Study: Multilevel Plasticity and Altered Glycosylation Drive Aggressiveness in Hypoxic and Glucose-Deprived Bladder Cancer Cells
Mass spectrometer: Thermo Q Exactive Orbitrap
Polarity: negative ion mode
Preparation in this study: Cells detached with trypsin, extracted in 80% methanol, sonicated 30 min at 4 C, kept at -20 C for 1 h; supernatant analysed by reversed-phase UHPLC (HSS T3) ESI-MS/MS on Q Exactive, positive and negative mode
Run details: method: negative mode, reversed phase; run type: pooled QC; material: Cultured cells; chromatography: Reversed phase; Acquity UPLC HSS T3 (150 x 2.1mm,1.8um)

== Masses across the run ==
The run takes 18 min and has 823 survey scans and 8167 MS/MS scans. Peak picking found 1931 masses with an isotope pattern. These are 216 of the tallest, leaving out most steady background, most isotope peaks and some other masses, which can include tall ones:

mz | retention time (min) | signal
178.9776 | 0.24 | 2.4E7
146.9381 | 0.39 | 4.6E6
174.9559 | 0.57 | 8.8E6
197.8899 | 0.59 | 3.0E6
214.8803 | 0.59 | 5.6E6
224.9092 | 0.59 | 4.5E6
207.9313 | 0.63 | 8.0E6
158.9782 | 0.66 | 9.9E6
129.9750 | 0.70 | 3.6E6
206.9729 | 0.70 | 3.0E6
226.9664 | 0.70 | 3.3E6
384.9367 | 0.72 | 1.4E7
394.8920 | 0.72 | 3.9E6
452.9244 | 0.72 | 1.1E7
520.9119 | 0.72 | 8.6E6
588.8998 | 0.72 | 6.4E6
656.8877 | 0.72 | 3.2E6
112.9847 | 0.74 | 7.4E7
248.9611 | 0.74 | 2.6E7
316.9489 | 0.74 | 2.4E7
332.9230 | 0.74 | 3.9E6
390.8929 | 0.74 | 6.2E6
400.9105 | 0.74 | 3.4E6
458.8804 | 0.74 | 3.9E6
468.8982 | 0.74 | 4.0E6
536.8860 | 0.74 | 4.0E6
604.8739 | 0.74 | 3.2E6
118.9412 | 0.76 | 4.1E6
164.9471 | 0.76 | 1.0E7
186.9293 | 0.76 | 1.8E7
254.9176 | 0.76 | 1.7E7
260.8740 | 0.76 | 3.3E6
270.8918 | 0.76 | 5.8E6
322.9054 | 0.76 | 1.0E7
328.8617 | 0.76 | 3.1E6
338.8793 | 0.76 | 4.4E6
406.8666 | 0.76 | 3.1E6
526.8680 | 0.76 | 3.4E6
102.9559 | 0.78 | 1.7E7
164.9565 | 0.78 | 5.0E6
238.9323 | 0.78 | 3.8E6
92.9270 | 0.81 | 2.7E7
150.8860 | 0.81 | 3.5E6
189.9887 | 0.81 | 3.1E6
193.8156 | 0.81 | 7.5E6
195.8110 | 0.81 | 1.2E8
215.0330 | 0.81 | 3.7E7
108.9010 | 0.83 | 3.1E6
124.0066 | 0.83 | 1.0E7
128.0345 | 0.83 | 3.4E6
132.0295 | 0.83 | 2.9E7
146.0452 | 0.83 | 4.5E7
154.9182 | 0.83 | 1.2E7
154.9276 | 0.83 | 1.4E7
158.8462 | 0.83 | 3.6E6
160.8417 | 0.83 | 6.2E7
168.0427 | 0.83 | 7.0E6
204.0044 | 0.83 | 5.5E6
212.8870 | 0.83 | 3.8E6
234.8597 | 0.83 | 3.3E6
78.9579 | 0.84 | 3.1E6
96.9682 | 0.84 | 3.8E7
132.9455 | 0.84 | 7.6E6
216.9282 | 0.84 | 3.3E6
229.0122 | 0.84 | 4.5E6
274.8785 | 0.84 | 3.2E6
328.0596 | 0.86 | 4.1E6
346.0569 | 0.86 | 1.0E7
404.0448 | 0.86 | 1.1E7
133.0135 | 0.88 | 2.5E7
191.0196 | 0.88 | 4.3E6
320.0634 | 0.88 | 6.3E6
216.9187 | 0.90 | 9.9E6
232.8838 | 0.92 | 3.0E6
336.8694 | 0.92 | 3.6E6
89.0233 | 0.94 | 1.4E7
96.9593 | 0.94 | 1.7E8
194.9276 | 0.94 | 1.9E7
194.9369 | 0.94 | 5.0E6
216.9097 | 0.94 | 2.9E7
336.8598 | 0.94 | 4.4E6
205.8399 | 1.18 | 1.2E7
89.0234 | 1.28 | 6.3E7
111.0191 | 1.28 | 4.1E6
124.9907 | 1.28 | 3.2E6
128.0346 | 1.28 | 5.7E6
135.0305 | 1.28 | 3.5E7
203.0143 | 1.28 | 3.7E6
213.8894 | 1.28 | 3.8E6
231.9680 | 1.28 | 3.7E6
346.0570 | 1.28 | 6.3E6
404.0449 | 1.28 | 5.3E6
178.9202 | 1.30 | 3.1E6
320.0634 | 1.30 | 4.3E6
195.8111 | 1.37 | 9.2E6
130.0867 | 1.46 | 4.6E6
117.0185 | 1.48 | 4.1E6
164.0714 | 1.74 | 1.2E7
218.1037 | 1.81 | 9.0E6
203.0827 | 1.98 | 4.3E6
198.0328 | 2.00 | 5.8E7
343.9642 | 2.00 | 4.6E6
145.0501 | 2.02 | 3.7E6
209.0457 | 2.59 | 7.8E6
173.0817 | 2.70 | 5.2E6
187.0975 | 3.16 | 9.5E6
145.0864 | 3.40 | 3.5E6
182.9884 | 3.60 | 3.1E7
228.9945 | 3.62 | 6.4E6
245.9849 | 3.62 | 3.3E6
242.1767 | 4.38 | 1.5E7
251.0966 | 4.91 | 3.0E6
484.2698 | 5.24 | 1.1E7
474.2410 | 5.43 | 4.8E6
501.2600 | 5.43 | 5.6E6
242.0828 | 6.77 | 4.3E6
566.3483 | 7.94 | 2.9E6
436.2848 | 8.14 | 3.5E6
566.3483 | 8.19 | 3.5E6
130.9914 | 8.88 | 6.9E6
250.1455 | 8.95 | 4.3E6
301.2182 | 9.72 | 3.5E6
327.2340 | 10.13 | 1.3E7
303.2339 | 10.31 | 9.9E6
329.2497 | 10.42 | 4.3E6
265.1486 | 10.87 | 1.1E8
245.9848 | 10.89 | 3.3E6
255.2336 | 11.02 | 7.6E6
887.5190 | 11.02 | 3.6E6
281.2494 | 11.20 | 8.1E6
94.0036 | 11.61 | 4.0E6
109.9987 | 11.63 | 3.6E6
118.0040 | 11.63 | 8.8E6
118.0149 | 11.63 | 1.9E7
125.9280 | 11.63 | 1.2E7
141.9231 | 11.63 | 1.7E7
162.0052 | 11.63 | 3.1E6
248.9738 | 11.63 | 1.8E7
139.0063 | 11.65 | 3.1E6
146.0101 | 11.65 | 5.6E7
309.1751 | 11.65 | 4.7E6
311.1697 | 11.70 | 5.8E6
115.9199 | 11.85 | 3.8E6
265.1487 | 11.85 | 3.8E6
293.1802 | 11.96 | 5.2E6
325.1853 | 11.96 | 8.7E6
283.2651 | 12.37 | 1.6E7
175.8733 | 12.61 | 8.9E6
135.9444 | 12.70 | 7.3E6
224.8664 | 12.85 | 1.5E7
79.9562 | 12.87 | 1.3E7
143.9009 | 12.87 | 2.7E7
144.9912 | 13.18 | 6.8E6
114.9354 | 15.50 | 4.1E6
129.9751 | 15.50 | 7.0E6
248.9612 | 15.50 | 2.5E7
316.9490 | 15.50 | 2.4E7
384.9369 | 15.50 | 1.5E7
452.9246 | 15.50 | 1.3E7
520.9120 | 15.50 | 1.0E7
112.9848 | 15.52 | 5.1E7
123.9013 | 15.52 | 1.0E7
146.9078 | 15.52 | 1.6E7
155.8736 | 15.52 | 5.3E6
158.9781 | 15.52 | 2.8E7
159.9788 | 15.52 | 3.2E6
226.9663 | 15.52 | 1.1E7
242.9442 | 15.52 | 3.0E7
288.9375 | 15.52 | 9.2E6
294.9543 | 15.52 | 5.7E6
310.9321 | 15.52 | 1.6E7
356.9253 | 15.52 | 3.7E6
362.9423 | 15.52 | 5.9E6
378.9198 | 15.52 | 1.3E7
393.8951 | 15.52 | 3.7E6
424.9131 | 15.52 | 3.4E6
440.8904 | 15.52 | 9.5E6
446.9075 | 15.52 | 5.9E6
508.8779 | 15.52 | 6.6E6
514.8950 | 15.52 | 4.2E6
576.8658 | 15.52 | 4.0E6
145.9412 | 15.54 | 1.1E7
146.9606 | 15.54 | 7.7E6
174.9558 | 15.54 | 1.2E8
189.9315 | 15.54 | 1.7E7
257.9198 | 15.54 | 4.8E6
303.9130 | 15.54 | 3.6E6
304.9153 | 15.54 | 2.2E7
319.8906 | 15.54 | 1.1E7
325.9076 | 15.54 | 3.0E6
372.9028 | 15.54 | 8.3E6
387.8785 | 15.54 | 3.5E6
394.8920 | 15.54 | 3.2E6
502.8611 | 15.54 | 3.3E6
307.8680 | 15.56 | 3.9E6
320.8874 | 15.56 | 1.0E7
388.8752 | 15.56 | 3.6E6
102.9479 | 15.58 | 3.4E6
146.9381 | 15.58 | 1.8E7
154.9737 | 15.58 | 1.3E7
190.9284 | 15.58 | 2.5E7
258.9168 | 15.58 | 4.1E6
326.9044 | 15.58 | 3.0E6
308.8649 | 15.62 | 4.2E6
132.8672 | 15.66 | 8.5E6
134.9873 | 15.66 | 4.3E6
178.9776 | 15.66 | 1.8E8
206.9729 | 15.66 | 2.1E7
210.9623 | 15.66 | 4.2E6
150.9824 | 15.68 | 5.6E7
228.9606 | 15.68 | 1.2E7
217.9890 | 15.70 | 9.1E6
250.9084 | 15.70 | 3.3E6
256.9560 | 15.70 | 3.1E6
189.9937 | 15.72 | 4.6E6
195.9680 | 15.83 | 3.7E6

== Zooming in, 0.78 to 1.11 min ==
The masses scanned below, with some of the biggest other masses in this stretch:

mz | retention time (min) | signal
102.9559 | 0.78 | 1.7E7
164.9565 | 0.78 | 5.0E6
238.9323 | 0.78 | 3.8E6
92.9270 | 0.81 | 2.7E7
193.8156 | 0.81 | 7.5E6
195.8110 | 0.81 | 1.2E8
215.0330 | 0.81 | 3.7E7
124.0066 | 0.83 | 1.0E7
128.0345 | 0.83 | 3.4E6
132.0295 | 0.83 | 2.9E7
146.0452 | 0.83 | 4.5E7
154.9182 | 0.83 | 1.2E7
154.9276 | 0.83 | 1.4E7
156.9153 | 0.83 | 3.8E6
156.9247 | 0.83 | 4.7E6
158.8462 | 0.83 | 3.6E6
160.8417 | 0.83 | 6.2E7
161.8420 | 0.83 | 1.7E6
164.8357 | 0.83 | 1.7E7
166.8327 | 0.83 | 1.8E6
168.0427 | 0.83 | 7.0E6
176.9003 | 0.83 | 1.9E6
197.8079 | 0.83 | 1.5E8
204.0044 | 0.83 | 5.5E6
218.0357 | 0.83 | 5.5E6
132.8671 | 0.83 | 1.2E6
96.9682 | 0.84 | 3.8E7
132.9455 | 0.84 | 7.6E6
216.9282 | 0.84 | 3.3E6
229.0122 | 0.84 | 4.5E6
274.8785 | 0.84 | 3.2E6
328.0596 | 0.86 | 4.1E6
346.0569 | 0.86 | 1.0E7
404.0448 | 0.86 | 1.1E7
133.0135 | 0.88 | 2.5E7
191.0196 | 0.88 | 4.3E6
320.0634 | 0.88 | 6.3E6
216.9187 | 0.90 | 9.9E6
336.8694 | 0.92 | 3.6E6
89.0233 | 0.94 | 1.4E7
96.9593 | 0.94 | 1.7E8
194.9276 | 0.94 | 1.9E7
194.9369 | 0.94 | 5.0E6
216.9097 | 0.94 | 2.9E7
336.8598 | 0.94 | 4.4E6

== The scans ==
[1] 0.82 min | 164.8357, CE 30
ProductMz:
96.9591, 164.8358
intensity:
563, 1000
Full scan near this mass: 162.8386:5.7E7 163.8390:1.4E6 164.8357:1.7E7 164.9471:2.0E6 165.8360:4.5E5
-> Reads as inorganic or metal-containing ion. A better scan would help confirm this.

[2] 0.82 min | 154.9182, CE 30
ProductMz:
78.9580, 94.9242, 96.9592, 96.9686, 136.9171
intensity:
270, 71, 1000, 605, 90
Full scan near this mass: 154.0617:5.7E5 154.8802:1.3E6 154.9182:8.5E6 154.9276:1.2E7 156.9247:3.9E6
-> Reads as inorganic or metal-containing ion. The spectrum may be mixed.

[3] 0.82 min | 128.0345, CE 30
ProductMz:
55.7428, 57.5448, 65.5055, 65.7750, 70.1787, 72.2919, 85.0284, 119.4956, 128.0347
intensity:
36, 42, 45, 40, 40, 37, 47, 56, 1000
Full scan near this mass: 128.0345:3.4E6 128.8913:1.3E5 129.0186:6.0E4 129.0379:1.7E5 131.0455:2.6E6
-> Composition C5H6NO3-; not identified further. This ion alone may not settle the call.

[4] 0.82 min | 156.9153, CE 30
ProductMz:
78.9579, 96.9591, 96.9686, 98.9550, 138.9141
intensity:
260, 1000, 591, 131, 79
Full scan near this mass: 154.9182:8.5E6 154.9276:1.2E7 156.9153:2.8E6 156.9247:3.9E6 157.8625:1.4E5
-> Reads as inorganic or metal-containing ion. The spectrum may be mixed.

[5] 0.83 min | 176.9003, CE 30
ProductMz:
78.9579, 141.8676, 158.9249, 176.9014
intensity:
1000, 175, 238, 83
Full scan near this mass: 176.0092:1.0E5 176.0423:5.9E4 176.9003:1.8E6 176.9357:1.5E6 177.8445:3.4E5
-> Reads as inorganic or metal-containing ion.

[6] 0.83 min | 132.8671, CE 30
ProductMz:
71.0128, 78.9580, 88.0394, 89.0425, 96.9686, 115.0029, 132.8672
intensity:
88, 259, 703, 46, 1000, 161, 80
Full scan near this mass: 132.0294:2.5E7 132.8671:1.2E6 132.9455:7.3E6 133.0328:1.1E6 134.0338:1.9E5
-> Unknown. The spectrum may be mixed.

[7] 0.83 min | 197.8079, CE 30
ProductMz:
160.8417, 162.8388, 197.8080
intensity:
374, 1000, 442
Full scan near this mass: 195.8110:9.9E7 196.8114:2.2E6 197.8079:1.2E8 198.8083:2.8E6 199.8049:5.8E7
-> Reads as inorganic or metal-containing ion. A better scan would help confirm this.

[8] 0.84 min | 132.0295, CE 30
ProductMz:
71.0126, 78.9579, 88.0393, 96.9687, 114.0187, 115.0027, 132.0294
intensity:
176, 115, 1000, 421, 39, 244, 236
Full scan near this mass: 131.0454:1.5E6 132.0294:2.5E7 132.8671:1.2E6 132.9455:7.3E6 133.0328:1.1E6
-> Tentatively Aspartic acid, NC(CC(=O)O)C(=O)O (C4H7NO4, [M-H]-). Class: Carboxylic acids and derivatives.
Peaks:
- 71.0126 C3H3O2- loss of CH3NO2
- 88.0393 C3H6NO2- loss of CO2
- 115.0027 C4H3O4- loss of NH3
- 132.0294 precursor
Possible structures for C4H7NO4 [M-H]- (probability):
- 0.66 Aspartic acid, NC(CC(=O)O)C(=O)O
- 0.34 something else

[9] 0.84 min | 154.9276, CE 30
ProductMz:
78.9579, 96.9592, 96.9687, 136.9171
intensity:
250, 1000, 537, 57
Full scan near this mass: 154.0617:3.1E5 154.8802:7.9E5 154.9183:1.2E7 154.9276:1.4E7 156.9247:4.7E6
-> Reads as inorganic or metal-containing ion.

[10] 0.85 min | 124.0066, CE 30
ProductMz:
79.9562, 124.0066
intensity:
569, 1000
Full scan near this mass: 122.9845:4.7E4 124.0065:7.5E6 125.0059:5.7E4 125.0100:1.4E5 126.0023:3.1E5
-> Reads as inorganic or metal-containing ion.

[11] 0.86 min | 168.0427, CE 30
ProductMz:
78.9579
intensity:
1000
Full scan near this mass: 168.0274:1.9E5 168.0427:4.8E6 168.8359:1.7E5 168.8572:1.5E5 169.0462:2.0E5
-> Tentatively Demanyl phosphate, CN(C)CCOP(=O)(O)O (C4H12NO4P, [M-H]-). A better scan would help confirm this.
Peaks:
- 78.9579 O3P- loss of C4H11NO
Possible structures for C4H12NO4P [M-H]- (probability):
- 0.61 Demanyl phosphate, CN(C)CCOP(=O)(O)O
- 0.39 something else

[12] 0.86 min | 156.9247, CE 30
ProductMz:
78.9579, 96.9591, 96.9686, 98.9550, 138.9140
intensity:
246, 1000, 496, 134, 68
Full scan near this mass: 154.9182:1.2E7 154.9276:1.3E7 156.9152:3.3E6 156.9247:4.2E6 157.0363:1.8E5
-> Reads as inorganic or metal-containing ion.

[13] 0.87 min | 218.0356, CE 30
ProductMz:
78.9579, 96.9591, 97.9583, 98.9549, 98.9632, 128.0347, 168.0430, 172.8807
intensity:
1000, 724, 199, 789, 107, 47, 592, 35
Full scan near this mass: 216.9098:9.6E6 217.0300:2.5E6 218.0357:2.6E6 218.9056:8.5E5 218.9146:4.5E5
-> Likely formula C5H14NO4P ([M+Cl]-, ion C5H14ClNO4P-).

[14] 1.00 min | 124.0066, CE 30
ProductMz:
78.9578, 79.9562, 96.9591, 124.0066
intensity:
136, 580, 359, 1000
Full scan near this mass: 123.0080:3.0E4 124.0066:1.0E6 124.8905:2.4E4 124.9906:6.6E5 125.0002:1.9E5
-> Best structure, with high confidence: Taurine, NCCS(=O)(=O)O (C2H7NO3S, [M-H]-).
Possible structures for C2H7NO3S [M-H]- (probability):
- 0.92 Taurine, NCCS(=O)(=O)O
- 0.08 something else

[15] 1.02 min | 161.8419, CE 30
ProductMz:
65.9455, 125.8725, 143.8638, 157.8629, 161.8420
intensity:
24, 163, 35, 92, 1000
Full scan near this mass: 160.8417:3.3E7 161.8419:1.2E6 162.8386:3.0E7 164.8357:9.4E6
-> Reads as inorganic or metal-containing ion.

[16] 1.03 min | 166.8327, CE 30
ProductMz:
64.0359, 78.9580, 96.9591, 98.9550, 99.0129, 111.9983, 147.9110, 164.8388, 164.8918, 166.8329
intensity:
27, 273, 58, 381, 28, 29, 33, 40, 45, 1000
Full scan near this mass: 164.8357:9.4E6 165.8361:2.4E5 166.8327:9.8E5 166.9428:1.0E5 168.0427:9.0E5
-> Reads as inorganic or metal-containing ion.

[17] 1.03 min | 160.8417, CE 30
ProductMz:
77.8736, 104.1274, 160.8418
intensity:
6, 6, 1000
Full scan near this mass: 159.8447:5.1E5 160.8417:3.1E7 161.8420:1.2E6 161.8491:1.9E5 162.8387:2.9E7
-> Reads as inorganic or metal-containing ion. A better scan would help confirm this.

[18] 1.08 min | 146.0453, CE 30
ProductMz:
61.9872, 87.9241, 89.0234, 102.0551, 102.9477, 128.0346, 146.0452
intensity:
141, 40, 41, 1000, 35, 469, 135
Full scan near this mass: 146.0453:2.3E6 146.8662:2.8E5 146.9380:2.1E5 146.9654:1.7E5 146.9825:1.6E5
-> Composition C5H8NO4-; not identified further. Class: Carboxylic acids and derivatives.
Peaks:
- 89.0234 C3H5O3- loss of C2H3NO
- 102.0551 C4H8NO2- loss of CO2
- 128.0346 C5H6NO3- loss of H2O
- 146.0452 precursor

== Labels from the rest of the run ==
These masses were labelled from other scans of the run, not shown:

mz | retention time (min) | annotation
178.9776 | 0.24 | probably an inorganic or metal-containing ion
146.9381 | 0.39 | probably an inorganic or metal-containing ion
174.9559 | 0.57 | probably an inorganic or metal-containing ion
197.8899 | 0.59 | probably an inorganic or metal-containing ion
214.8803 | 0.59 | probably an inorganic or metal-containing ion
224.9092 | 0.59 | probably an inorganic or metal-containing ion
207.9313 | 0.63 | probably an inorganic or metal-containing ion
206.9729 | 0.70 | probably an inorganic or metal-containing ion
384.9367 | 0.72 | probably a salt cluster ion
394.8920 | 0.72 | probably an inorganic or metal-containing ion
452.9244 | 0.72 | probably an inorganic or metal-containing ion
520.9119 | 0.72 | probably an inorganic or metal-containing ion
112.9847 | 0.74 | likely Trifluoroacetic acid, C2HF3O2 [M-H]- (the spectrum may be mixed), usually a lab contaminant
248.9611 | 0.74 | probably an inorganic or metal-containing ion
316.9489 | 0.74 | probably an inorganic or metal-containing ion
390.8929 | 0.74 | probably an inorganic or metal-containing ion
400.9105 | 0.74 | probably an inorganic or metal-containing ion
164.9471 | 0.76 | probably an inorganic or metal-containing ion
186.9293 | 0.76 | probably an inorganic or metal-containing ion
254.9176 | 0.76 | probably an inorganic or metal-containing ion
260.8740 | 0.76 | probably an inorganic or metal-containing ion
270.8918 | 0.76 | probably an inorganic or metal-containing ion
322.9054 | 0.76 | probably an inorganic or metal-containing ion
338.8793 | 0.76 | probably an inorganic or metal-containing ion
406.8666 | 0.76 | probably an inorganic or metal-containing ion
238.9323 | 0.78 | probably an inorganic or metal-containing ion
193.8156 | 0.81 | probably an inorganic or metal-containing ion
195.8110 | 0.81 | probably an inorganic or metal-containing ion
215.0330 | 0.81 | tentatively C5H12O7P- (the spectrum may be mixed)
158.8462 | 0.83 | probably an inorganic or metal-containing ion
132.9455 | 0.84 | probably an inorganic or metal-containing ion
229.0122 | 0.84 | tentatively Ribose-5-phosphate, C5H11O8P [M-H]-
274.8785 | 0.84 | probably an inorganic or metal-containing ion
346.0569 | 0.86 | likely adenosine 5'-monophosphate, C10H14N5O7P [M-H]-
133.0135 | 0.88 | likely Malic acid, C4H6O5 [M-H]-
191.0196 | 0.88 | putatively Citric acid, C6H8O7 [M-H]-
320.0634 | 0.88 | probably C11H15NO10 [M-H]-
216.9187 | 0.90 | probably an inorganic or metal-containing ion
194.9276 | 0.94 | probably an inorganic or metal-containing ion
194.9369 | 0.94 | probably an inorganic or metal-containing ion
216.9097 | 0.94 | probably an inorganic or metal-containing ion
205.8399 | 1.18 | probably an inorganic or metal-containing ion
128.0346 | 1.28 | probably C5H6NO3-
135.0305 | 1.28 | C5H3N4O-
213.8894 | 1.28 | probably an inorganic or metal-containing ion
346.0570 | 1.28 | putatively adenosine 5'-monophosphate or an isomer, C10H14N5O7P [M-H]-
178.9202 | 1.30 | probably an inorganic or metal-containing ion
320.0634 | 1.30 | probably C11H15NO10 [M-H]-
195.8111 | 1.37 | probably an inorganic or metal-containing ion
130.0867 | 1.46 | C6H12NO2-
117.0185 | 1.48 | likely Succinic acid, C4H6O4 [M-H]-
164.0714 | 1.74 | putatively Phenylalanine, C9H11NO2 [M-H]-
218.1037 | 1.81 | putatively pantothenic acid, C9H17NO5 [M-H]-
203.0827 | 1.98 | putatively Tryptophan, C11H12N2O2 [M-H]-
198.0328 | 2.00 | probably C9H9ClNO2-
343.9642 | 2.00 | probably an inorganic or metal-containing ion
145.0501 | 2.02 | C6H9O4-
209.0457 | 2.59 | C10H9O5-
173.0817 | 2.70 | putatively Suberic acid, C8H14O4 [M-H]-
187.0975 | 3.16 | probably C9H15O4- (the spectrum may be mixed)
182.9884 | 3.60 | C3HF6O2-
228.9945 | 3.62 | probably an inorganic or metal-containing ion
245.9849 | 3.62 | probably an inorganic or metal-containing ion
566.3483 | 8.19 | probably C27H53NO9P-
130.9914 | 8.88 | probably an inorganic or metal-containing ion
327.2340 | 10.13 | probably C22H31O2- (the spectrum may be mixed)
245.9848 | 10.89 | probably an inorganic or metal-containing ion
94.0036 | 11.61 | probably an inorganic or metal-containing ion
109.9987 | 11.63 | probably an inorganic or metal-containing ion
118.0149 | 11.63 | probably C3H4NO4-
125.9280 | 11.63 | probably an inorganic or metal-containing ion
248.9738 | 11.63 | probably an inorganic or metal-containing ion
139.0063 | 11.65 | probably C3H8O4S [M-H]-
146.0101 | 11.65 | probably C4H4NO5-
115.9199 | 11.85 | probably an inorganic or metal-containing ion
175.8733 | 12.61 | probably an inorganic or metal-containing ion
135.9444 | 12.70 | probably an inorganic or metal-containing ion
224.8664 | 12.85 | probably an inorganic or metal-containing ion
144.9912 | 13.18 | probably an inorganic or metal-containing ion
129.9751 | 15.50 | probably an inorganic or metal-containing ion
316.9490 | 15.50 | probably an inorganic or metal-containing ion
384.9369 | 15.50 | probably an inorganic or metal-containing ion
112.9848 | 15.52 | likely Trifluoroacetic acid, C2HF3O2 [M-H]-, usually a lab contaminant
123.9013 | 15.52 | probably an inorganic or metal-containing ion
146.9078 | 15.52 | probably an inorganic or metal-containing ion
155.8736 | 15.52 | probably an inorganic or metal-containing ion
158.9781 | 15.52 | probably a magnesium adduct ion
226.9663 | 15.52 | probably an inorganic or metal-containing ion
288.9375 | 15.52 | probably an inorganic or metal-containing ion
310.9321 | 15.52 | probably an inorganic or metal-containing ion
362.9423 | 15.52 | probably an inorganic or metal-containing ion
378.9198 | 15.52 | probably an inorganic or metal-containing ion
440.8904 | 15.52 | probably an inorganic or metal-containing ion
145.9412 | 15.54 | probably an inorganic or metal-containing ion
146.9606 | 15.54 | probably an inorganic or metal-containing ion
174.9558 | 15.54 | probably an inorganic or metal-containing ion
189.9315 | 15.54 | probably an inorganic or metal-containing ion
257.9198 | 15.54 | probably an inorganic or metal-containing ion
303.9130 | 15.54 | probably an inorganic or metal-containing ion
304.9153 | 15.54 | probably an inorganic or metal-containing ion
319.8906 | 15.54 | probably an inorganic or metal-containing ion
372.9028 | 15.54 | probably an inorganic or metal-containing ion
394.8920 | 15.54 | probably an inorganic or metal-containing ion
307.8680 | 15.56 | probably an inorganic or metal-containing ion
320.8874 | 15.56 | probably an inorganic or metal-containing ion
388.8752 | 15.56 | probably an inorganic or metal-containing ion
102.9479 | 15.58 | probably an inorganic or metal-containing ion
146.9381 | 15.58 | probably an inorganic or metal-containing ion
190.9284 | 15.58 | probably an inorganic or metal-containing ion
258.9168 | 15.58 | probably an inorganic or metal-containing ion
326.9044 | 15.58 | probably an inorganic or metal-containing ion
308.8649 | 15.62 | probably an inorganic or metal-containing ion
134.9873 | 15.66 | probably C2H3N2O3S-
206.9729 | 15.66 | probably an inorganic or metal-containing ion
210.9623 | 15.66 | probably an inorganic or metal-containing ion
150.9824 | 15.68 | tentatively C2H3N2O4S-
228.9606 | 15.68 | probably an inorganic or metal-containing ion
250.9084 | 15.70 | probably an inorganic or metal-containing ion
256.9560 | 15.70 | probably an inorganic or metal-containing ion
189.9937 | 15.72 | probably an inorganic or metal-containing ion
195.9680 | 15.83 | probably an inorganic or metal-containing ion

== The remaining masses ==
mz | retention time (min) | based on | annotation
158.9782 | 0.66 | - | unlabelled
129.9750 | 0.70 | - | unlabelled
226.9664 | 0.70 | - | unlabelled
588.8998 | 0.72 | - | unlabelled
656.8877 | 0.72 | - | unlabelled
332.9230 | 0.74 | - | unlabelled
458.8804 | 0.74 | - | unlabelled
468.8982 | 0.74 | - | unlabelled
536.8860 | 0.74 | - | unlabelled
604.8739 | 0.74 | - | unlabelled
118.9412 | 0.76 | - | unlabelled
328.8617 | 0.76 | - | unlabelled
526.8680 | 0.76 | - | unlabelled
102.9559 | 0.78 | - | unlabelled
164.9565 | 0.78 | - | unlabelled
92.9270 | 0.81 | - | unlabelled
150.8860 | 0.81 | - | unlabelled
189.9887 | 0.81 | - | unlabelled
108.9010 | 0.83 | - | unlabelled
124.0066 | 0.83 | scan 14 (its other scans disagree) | Taurine, C2H7NO3S [M-H]-
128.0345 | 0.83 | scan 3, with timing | C5H6NO3-, probably an in-source fragment of the molecule that gives 146.0452 (C5H8NO4-)
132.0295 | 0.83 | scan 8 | tentatively Aspartic acid, C4H7NO4 [M-H]-
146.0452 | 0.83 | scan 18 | C5H8NO4-
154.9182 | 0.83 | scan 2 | probably an inorganic or metal-containing ion
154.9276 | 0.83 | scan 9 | probably an inorganic or metal-containing ion
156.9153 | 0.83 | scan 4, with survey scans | probably an isotope peak of 154.9182
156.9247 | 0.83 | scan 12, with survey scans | probably an isotope peak of 154.9276
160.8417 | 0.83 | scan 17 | probably an inorganic or metal-containing ion
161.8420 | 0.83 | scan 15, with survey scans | probably an isotope peak of 160.8417
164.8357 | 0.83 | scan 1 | probably an inorganic or metal-containing ion
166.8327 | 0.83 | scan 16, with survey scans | probably an isotope peak of 164.8357
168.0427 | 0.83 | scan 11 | tentatively Demanyl phosphate, C4H12NO4P [M-H]-
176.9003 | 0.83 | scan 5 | probably an inorganic or metal-containing ion
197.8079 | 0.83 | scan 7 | probably an inorganic or metal-containing ion
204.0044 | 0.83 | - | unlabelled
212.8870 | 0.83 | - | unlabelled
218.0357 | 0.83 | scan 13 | probably C5H14NO4P [M+Cl]-
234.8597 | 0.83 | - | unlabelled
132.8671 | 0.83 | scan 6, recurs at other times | unlabelled (perhaps background, or a peak's tail)
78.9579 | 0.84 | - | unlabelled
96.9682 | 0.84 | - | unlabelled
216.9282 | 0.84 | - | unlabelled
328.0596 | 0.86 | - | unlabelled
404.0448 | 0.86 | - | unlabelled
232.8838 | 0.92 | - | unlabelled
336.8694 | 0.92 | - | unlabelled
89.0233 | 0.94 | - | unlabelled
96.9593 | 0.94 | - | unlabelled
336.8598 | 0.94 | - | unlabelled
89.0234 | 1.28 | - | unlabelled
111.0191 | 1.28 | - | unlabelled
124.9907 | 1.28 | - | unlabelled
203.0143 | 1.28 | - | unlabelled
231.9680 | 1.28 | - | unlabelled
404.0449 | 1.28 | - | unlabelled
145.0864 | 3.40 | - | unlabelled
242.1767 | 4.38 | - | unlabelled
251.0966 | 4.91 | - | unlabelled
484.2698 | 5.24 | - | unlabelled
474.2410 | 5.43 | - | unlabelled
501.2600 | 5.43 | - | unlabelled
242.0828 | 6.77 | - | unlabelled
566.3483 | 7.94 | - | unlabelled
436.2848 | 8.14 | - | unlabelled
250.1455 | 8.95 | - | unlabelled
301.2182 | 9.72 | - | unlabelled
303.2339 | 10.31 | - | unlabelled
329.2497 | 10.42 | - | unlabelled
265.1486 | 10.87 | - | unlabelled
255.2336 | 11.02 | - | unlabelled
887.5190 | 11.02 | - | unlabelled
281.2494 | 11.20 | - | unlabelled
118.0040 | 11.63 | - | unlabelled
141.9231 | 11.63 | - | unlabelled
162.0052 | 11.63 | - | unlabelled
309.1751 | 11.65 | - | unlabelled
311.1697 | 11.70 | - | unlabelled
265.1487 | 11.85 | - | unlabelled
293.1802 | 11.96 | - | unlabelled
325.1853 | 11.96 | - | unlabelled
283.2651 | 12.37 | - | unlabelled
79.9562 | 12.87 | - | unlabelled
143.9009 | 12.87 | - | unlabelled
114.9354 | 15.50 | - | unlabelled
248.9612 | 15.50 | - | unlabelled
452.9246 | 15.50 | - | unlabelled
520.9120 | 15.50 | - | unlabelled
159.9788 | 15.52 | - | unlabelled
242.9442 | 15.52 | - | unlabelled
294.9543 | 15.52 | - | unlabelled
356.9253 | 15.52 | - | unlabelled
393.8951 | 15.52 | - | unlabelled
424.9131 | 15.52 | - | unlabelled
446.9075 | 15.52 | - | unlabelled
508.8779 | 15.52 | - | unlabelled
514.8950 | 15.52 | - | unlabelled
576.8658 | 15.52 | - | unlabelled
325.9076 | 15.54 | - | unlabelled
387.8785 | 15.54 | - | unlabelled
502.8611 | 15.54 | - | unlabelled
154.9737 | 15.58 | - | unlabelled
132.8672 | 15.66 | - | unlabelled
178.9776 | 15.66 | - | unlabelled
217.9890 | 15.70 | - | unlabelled